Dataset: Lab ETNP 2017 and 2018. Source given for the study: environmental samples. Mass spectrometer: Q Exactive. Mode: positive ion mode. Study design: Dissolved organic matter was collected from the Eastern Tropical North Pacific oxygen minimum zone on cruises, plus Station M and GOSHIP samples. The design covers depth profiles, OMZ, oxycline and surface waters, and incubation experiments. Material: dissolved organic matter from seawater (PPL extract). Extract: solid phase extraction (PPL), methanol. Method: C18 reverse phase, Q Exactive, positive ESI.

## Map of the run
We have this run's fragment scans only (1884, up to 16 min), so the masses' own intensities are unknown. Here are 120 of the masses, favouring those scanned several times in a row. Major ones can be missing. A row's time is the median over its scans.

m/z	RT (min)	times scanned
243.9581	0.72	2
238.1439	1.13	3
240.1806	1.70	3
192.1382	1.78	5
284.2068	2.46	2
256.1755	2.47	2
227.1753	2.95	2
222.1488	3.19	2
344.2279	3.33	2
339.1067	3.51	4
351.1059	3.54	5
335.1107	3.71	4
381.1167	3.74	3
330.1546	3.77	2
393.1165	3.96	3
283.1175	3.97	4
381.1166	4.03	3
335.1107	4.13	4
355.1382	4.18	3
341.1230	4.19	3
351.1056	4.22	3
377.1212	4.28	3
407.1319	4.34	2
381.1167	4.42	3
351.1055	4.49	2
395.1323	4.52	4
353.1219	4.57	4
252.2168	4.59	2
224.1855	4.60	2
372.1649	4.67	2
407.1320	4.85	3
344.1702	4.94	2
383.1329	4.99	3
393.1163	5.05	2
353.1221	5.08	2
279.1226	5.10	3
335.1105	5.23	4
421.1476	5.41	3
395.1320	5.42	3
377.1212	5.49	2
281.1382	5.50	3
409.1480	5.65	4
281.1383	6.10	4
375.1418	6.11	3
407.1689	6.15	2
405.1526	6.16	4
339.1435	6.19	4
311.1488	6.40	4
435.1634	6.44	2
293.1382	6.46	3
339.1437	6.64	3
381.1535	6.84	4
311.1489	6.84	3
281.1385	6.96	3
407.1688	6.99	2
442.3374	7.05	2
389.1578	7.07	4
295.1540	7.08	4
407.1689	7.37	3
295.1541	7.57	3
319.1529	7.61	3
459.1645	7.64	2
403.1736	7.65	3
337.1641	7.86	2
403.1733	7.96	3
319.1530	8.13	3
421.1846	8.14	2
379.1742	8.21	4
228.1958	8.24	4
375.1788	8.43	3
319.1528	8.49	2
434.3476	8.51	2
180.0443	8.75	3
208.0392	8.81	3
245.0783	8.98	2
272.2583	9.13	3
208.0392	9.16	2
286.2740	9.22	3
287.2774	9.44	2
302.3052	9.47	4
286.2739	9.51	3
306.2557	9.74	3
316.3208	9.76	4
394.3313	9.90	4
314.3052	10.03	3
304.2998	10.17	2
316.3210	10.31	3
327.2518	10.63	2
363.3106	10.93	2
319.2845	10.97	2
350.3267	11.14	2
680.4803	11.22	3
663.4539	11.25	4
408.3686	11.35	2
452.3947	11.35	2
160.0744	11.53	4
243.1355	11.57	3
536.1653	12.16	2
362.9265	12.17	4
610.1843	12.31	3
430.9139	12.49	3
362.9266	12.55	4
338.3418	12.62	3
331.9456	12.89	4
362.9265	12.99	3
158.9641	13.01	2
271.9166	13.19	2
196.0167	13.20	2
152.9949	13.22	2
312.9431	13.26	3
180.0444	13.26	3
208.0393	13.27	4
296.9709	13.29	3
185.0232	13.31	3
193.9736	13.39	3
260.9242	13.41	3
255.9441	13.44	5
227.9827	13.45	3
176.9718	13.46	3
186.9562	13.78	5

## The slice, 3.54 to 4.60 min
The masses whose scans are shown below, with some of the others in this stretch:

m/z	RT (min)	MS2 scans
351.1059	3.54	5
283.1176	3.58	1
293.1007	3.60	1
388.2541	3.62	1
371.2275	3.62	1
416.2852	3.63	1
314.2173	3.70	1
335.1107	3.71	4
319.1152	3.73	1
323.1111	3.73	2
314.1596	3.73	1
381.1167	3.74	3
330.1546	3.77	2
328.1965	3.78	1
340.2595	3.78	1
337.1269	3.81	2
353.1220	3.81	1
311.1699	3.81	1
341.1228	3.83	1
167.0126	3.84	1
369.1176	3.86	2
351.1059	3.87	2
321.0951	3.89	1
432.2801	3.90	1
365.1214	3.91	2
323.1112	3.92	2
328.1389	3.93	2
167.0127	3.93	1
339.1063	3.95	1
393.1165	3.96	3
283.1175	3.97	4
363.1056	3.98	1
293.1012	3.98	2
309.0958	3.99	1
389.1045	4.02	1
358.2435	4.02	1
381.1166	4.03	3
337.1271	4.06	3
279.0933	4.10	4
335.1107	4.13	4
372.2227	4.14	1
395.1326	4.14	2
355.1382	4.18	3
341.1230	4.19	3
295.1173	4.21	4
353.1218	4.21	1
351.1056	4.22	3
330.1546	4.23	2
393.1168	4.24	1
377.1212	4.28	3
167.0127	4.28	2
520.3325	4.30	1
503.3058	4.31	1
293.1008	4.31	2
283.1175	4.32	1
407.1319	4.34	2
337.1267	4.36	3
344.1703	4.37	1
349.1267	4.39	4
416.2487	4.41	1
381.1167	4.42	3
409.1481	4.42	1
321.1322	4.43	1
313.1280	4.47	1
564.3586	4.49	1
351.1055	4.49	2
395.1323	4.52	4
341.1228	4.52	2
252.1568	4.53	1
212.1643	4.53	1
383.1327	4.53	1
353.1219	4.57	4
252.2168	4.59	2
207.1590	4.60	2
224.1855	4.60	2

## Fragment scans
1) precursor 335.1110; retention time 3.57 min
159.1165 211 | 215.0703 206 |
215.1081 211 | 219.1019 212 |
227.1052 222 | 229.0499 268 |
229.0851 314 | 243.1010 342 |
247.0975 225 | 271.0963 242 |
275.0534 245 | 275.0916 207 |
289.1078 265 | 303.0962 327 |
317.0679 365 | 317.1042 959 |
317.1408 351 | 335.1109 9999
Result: Tentative composition C17H19O7+. May be an in-source fragment. Estimated probability 0.81.
Fragment ions: 335.1109: C17H19O7+ precursor; 289.1078: C16H17O5+; 275.0916: C15H15O5+; 271.0963: C16H15O4+; 247.0975: C14H15O4+; 243.1010: C15H15O3+; 229.0851: C14H13O3+; 229.0499: C13H9O4+; 219.1019: C13H15O3+; 215.0703: C13H11O3+; 159.1165: C12H15+

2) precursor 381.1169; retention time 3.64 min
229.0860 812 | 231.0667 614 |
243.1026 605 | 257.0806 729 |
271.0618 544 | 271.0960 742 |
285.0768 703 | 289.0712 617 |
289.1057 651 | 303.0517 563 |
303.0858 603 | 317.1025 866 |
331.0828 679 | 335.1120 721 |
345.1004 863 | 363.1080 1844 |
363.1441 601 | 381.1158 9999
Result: Tentative composition C18H21O9+. May be an in-source fragment. Estimated probability 0.78.
Fragment ions: 381.1158: C18H21O9+ precursor; 363.1080: C18H19O8+; 335.1120: C17H19O7+; 317.1025: C17H17O6+; 303.0858: C16H15O6+; 289.0712: C15H13O6+; 285.0768: C16H13O5+; 271.0960: C16H15O4+; 257.0806: C15H13O4+; 243.1026: C15H15O3+; 229.0860: C14H13O3+

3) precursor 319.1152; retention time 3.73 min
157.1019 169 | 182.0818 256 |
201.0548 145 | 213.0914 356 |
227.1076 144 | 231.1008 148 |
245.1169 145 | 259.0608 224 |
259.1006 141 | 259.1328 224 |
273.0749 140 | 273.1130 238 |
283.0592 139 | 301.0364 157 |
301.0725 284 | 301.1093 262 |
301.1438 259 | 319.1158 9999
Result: Tentative composition C15H20NaO6+.

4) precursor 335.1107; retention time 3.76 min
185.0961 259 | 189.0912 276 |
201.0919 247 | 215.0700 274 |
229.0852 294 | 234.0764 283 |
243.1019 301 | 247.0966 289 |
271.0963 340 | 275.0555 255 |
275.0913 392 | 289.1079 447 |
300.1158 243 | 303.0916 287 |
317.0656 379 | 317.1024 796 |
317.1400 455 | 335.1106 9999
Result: No formula scored well. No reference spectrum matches.

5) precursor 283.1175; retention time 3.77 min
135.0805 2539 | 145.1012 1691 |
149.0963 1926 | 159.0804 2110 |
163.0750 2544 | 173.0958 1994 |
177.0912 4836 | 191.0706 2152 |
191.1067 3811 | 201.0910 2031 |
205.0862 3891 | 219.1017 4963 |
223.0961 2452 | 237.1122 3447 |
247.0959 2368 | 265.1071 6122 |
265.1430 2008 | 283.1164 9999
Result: [M+H]+ of C14H18O6; a weak lead is CC1CCC2C(=O)C(=O)OC3OC4(C)CCC1C32OO4 or something close to it. Estimated probability 0.51.
Fragment ions: 283.1164: C14H19O6+ precursor; 265.1071: C14H17O5+; 247.0959: C14H15O4+; 237.1122: C13H17O4+; 223.0961: C12H15O4+; 219.1017: C13H15O3+; 205.0862: C12H13O3+; 201.0910: C13H13O2+; 191.1067: C12H15O2+; 191.0706: C11H11O3+; 177.0912: C11H13O2+; 173.0958: C12H13O+; 163.0750: C10H11O2+; 159.0804: C11H11O+; 149.0963: C10H13O+; 145.1012: C11H13+; 135.0805: C9H11O+
Structure candidates for C14H18O6 [M+H]+, most likely first: CC1CCC2C(=O)C(=O)OC3OC4(C)CCC1C32OO4 (21%); other (79%)

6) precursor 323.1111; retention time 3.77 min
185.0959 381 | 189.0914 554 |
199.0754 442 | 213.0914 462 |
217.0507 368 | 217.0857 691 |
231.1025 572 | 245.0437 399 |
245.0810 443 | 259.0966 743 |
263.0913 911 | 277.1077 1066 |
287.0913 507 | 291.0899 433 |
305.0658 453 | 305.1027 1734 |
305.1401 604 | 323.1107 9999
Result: Precursor loses 2 H2O to 287.0913. No formula scored well. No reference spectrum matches.

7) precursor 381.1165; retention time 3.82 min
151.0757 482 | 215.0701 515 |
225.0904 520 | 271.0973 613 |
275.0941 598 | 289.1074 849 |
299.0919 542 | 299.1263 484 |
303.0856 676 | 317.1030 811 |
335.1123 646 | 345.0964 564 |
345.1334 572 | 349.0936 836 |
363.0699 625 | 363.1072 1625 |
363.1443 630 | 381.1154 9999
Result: Precursor loses H2O to 363.1072, 2 H2O to 345.0964, CH2O2 to 335.1123. By mass alone: 151.0757 C9H11O2+. No formula scored well. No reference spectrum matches.

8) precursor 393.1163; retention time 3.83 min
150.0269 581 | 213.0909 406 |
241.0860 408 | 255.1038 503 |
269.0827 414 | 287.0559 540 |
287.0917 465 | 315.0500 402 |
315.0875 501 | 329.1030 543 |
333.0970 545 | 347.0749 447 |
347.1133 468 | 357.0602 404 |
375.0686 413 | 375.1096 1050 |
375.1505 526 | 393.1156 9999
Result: Tentative composition C17H22NaO9+. This ion alone may not settle the call.

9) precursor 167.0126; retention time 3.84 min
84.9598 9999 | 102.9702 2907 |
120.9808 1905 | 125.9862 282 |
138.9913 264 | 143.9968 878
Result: Likely inorganic or metal-containing ion. Estimated probability 0.80.

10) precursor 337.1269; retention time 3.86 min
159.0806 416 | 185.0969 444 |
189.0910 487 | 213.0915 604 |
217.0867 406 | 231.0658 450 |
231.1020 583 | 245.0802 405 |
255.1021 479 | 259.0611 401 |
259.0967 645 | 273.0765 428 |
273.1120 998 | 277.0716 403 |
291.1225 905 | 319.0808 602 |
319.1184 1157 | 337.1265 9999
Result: Tentative composition C17H21O7+. This scan alone may not settle the call. Estimated probability 0.73.
Fragment ions: 337.1265: C17H21O7+ precursor; 319.1184: C17H19O6+; 291.1225: C16H19O5+; 277.0716: C14H13O6+; 273.1120: C16H17O4+; 273.0765: C15H13O5+; 259.0967: C15H15O4+; 259.0611: C14H11O5+; 255.1021: C16H15O3+; 245.0802: C14H13O4+; 231.1020: C14H15O3+; 231.0658: C13H11O4+; 217.0867: C13H13O3+; 213.0915: C14H13O2+; 189.0910: C12H13O2+; 185.0969: C13H13O+; 159.0806: C11H11O+

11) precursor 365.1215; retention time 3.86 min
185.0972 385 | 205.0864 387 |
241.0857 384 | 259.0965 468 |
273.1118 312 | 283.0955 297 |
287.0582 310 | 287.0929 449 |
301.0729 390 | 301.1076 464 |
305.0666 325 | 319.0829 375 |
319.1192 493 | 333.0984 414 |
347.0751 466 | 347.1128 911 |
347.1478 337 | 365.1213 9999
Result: No formula scored well. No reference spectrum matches.

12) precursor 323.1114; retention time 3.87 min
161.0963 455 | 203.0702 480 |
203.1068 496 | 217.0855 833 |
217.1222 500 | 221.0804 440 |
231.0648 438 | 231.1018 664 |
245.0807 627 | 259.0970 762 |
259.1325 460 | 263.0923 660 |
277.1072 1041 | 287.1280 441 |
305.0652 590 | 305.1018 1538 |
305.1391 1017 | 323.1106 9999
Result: Precursor loses H2O to 305.1018, CH2O2 to 277.1072. No formula scored well. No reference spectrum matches.

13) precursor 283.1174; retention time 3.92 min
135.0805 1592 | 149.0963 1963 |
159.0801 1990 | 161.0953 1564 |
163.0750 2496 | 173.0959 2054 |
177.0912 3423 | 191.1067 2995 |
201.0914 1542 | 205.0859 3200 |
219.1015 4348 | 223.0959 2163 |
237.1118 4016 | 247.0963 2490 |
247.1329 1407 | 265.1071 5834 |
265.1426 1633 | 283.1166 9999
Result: [M+H]+ of C14H18O6; a weak lead is CC1CCC2C(=O)C(=O)OC3OC4(C)CCC1C32OO4 or something close to it. Estimated probability 0.51.
Fragment ions: 283.1166: C14H19O6+ precursor; 265.1071: C14H17O5+; 247.0963: C14H15O4+; 237.1118: C13H17O4+; 223.0959: C12H15O4+; 219.1015: C13H15O3+; 205.0859: C12H13O3+; 201.0914: C13H13O2+; 191.1067: C12H15O2+; 177.0912: C11H13O2+; 173.0959: C12H13O+; 163.0750: C10H11O2+; 161.0953: C11H13O+; 159.0801: C11H11O+; 149.0963: C10H13O+; 135.0805: C9H11O+
Structure candidates for C14H18O6 [M+H]+, most likely first: CC1CCC2C(=O)C(=O)OC3OC4(C)CCC1C32OO4 (21%); other (79%)

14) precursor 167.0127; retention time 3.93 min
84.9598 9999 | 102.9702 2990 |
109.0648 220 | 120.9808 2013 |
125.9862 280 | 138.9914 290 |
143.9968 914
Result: Likely inorganic or metal-containing ion. Estimated probability 0.80.

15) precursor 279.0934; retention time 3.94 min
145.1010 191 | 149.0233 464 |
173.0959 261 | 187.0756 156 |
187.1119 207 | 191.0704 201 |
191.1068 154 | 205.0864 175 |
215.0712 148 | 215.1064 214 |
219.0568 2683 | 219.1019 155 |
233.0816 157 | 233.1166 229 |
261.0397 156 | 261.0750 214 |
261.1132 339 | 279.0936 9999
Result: Tentative composition C18H16OP+. This scan alone may not settle the call.

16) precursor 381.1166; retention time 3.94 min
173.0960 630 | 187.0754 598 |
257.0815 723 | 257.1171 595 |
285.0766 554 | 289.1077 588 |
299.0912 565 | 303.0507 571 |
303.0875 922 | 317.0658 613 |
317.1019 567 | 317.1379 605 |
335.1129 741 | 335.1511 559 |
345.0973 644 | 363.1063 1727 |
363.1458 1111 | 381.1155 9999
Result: Precursor loses H2O to 363.1063. No formula scored well. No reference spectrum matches.

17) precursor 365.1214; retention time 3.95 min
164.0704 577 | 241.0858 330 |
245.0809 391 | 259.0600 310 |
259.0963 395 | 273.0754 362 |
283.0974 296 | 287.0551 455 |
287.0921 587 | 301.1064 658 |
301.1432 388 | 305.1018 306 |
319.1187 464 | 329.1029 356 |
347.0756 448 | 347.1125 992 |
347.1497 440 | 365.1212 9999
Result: Tentative composition C18H21O8+. This scan alone may not settle the call. Estimated probability 0.65.
Fragment ions: 365.1212: C18H21O8+ precursor; 347.1125: C18H19O7+; 329.1029: C18H17O6+; 319.1187: C17H19O6+; 305.1018: C16H17O6+; 301.1064: C17H17O5+; 287.0921: C16H15O5+; 287.0551: C15H11O6+; 283.0974: C17H15O4+; 273.0754: C15H13O5+; 259.0963: C15H15O4+; 259.0600: C14H11O5+; 245.0809: C14H13O4+; 241.0858: C15H13O3+

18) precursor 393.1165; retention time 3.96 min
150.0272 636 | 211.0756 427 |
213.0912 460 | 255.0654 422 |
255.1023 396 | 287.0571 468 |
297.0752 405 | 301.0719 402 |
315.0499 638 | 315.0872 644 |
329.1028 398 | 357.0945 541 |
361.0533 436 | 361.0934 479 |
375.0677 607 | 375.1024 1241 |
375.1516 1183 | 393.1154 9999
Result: Precursor loses 2 H2O to 357.0945. No formula scored well. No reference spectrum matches.

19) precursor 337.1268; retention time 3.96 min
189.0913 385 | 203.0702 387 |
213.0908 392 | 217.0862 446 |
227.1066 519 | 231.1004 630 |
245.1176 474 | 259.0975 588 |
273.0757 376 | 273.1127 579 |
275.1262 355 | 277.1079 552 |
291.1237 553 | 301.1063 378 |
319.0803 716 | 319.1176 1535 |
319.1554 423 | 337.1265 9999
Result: Likely formula C17H20O7 ([M+H]+, ion C17H21O7+). Estimated probability 0.79.
Fragment ions: 337.1265: C17H21O7+ precursor; 319.1176: C17H19O6+; 301.1063: C17H17O5+; 291.1237: C16H19O5+; 277.1079: C15H17O5+; 273.1127: C16H17O4+; 273.0757: C15H13O5+; 259.0975: C15H15O4+; 245.1176: C15H17O3+; 227.1066: C15H15O2+; 217.0862: C13H13O3+; 213.0908: C14H13O2+; 203.0702: C12H11O3+; 189.0913: C12H13O2+

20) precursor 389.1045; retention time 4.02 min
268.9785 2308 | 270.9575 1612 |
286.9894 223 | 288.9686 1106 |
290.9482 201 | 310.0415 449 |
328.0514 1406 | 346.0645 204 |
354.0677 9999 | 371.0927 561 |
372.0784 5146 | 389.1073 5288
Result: Precursor loses NH3 to 372.0784, H2O + NH3 to 354.0677. Candidate ion formulas, none certain: C14H22N4O5PS+ 0.35; C19H18N4NaO2S+ 0.21. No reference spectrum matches.

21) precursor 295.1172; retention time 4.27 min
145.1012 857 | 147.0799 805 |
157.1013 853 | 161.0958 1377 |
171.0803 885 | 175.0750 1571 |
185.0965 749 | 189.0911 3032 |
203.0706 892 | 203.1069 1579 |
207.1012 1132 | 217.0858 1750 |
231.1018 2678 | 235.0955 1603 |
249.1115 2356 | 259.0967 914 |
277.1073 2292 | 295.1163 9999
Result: The ion is C15H19O6+. Estimated probability 0.99.
Fragment ions: 295.1163: C15H19O6+ precursor; 277.1073: C15H17O5+; 259.0967: C15H15O4+; 249.1115: C14H17O4+; 231.1018: C14H15O3+; 217.0858: C13H13O3+; 207.1012: C12H15O3+; 203.1069: C13H15O2+; 203.0706: C12H11O3+; 189.0911: C12H13O2+; 185.0965: C13H13O+; 175.0750: C11H11O2+; 171.0803: C12H11O+; 161.0958: C11H13O+; 157.1013: C12H13+; 147.0799: C10H11O+; 145.1012: C11H13+

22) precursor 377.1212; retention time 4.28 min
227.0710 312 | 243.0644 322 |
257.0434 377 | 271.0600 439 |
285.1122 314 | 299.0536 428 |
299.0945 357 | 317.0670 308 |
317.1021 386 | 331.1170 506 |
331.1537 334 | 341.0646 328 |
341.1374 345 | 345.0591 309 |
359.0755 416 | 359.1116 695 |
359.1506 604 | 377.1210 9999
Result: Tentative composition C17H22NaO8+.

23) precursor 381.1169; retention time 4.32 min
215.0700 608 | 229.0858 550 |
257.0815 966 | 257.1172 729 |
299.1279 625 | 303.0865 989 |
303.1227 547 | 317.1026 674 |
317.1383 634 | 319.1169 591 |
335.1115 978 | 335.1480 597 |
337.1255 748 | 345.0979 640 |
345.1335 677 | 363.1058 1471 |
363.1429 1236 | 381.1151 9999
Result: Tentative composition C16H22NaO9+.

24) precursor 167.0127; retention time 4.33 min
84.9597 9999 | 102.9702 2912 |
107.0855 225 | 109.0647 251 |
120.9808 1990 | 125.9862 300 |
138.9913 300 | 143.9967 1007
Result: Likely inorganic or metal-containing ion. Estimated probability 0.80.

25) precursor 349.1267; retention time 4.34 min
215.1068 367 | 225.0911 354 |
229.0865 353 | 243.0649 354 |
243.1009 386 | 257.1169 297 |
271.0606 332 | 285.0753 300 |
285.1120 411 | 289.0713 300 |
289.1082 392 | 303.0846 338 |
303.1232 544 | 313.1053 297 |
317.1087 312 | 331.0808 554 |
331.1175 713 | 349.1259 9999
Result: Tentative composition C16H22NaO7+. This ion alone may not settle the call.

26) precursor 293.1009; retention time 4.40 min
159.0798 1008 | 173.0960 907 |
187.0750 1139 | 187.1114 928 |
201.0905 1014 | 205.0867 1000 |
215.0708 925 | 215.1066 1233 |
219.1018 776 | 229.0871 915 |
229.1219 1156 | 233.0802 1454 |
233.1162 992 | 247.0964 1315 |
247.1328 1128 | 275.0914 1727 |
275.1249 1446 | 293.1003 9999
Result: The ion is C15H17O6+. Estimated probability 0.94.
Fragment ions: 293.1003: C15H17O6+ precursor; 275.0914: C15H15O5+; 247.0964: C14H15O4+; 233.0802: C13H13O4+; 219.1018: C13H15O3+; 215.1066: C14H15O2+; 215.0708: C13H11O3+; 205.0867: C12H13O3+; 201.0905: C13H13O2+; 187.1114: C13H15O+; 187.0750: C12H11O2+; 173.0960: C12H13O+; 159.0798: C11H11O+

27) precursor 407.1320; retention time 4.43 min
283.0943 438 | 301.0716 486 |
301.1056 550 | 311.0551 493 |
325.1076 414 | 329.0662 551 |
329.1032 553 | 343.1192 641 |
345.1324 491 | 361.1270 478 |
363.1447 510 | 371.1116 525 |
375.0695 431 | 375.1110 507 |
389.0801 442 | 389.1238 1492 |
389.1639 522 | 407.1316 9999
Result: Precursor loses 2 H2O to 371.1116, CH2O2 to 361.1270. No formula scored well. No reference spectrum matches.

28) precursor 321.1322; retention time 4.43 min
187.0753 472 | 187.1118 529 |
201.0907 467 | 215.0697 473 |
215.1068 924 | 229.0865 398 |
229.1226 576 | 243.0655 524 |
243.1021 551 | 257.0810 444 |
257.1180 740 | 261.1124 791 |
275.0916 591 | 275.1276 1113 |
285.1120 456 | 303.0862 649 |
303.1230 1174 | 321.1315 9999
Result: Likely formula C17H20O6 ([M+H]+, ion C17H21O6+). Estimated probability 0.81.
Fragment ions: 321.1315: C17H21O6+ precursor; 303.1230: C17H19O5+; 285.1120: C17H17O4+; 275.1276: C16H19O4+; 275.0916: C15H15O5+; 261.1124: C15H17O4+; 257.1180: C16H17O3+; 257.0810: C15H13O4+; 243.1021: C15H15O3+; 243.0655: C14H11O4+; 229.1226: C15H17O2+; 229.0865: C14H13O3+; 215.1068: C14H15O2+; 215.0697: C13H11O3+; 201.0907: C13H13O2+; 187.1118: C13H15O+; 187.0753: C12H11O2+

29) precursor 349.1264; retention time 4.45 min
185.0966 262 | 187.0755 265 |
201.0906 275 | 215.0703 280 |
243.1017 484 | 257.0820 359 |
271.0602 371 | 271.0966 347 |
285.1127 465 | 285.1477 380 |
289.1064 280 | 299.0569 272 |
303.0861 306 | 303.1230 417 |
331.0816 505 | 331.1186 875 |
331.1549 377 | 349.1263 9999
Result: Tentative composition C16H22NaO7+. This ion alone may not settle the call.

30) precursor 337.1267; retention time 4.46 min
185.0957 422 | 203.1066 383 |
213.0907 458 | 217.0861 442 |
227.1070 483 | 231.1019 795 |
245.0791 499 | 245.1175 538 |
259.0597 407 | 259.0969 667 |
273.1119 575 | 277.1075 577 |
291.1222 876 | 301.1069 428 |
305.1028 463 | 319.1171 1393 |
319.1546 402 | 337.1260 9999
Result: Precursor loses H2O to 319.1171, 2 H2O to 301.1069, CH2O2 to 291.1222, CH2O2 + H2O to 273.1119. No formula scored well. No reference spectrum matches.

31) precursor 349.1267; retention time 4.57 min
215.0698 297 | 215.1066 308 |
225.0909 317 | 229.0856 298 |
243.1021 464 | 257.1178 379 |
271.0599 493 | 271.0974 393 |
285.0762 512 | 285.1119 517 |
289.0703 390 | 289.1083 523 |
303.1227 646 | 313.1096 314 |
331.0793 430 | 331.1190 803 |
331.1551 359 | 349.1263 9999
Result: Tentative composition C16H22NaO7+. This ion alone may not settle the call.

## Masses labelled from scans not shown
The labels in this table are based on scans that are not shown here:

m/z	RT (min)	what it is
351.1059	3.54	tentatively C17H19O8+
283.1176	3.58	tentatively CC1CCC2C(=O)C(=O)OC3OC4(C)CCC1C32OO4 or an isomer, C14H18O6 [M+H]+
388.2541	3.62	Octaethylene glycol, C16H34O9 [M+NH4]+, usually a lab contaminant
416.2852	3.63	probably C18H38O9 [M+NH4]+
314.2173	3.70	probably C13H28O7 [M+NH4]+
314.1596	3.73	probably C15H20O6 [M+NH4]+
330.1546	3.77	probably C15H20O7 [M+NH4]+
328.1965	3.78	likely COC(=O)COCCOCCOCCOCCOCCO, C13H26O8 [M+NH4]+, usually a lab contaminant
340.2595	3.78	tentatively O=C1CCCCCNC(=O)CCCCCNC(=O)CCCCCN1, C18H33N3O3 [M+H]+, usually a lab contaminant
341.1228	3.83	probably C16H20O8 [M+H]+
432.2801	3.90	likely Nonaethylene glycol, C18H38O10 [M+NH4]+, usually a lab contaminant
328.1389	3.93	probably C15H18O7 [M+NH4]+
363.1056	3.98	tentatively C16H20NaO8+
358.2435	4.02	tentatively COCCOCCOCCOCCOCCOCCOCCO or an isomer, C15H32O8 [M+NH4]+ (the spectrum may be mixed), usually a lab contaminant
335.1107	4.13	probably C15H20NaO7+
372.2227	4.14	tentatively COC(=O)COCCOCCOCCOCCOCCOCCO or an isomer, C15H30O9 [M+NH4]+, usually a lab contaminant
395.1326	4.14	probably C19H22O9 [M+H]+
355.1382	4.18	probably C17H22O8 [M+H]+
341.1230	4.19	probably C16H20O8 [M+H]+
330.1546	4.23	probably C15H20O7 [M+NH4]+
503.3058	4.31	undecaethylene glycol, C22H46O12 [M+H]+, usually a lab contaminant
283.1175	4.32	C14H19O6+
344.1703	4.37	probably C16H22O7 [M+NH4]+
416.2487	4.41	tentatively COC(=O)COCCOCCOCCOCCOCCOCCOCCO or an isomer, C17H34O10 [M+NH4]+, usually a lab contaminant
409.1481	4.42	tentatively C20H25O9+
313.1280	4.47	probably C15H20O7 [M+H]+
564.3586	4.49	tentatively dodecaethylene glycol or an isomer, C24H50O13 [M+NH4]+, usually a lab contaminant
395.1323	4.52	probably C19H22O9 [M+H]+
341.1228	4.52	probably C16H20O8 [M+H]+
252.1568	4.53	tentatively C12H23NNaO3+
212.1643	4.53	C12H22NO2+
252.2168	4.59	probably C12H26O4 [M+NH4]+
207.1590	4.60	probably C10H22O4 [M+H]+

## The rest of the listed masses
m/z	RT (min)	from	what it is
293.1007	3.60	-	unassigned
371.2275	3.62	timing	probably [M+H]+ of the molecule that gives 388.2541 (Octaethylene glycol), usually a lab contaminant
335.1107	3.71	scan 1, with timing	tentatively C17H19O7+, though it may just be [M+Na]+ of the molecule that gives 330.1546 (C15H20O7)
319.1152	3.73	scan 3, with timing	probably [M+Na]+ of the molecule that gives 314.1596 (C15H20O6)
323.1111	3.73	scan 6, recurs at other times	unassigned (perhaps background, or a peak's tail)
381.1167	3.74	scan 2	tentatively C18H21O9+
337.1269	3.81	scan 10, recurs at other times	tentatively C17H21O7+ (perhaps background, or a peak's tail)
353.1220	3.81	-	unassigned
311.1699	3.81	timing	probably [M+H]+ of the molecule that gives 328.1965 (likely COC(=O)COCCOCCOCCOCCOCCO), usually a lab contaminant
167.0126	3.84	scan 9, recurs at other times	probably an inorganic or metal-containing ion (perhaps background, or a peak's tail)
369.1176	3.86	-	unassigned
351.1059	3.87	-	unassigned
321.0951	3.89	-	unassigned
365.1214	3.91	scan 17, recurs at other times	tentatively C18H21O8+ (perhaps background, or a peak's tail)
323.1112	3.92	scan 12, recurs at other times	unassigned (perhaps background, or a peak's tail)
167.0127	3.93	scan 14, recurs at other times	probably an inorganic or metal-containing ion (perhaps background, or a peak's tail)
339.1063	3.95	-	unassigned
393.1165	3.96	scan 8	tentatively C17H22NaO9+
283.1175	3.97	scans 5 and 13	tentatively CC1CCC2C(=O)C(=O)OC3OC4(C)CCC1C32OO4 or an isomer, C14H18O6 [M+H]+
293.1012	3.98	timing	probably [M+H-H2O]+ of the molecule that gives 328.1389 (C15H18O7)
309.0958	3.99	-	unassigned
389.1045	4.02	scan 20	unassigned
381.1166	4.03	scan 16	unassigned
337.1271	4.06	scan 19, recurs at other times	probably C17H20O7 [M+H]+ (perhaps background, or a peak's tail)
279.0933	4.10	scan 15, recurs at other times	tentatively C18H16OP+ (perhaps background, or a peak's tail)
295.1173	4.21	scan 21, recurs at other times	C15H19O6+ (perhaps background, or a peak's tail)
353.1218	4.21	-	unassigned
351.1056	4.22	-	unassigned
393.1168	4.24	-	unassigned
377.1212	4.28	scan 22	tentatively C17H22NaO8+
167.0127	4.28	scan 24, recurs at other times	probably an inorganic or metal-containing ion (perhaps background, or a peak's tail)
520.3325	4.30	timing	probably [M+NH4]+ of the molecule that gives 503.3058 (undecaethylene glycol), usually a lab contaminant
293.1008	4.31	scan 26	C15H17O6+
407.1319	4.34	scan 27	unassigned
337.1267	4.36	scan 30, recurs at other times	unassigned (perhaps background, or a peak's tail)
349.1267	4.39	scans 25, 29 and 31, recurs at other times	tentatively C16H22NaO7+ (perhaps background, or a peak's tail)
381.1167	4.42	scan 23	tentatively C16H22NaO9+
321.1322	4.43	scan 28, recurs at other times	probably C17H20O6 [M+H]+ (perhaps background, or a peak's tail)
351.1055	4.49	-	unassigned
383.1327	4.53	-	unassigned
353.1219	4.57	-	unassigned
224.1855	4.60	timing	probably [M+NH4]+ of the molecule that gives 207.1590 (C10H22O4)

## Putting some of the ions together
- At 3.62 min, 2 masses probably come from one molecule, Octaethylene glycol (C16H34O9), usually a lab contaminant: 388.2541 [M+NH4]+ and 371.2275 [M+H]+.
- At 3.73 min, 2 masses probably come from one molecule, C15H20O6: 314.1596 [M+NH4]+ and 319.1152 [M+Na]+.
- At 3.78 min, 2 masses probably come from one molecule, likely COC(=O)COCCOCCOCCOCCOCCO (C13H26O8), usually a lab contaminant: 328.1965 [M+NH4]+ and 311.1699 [M+H]+.
- At 3.93 min, 2 masses probably come from one molecule, C15H18O7: 328.1389 [M+NH4]+ and 293.1012 [M+H-H2O]+.
- At 4.31 min, 2 masses probably come from one molecule, undecaethylene glycol (C22H46O12), usually a lab contaminant: 503.3058 [M+H]+ and 520.3325 [M+NH4]+.
- At 4.60 min, 2 masses probably come from one molecule, C10H22O4: 207.1590 [M+H]+ and 224.1855 [M+NH4]+.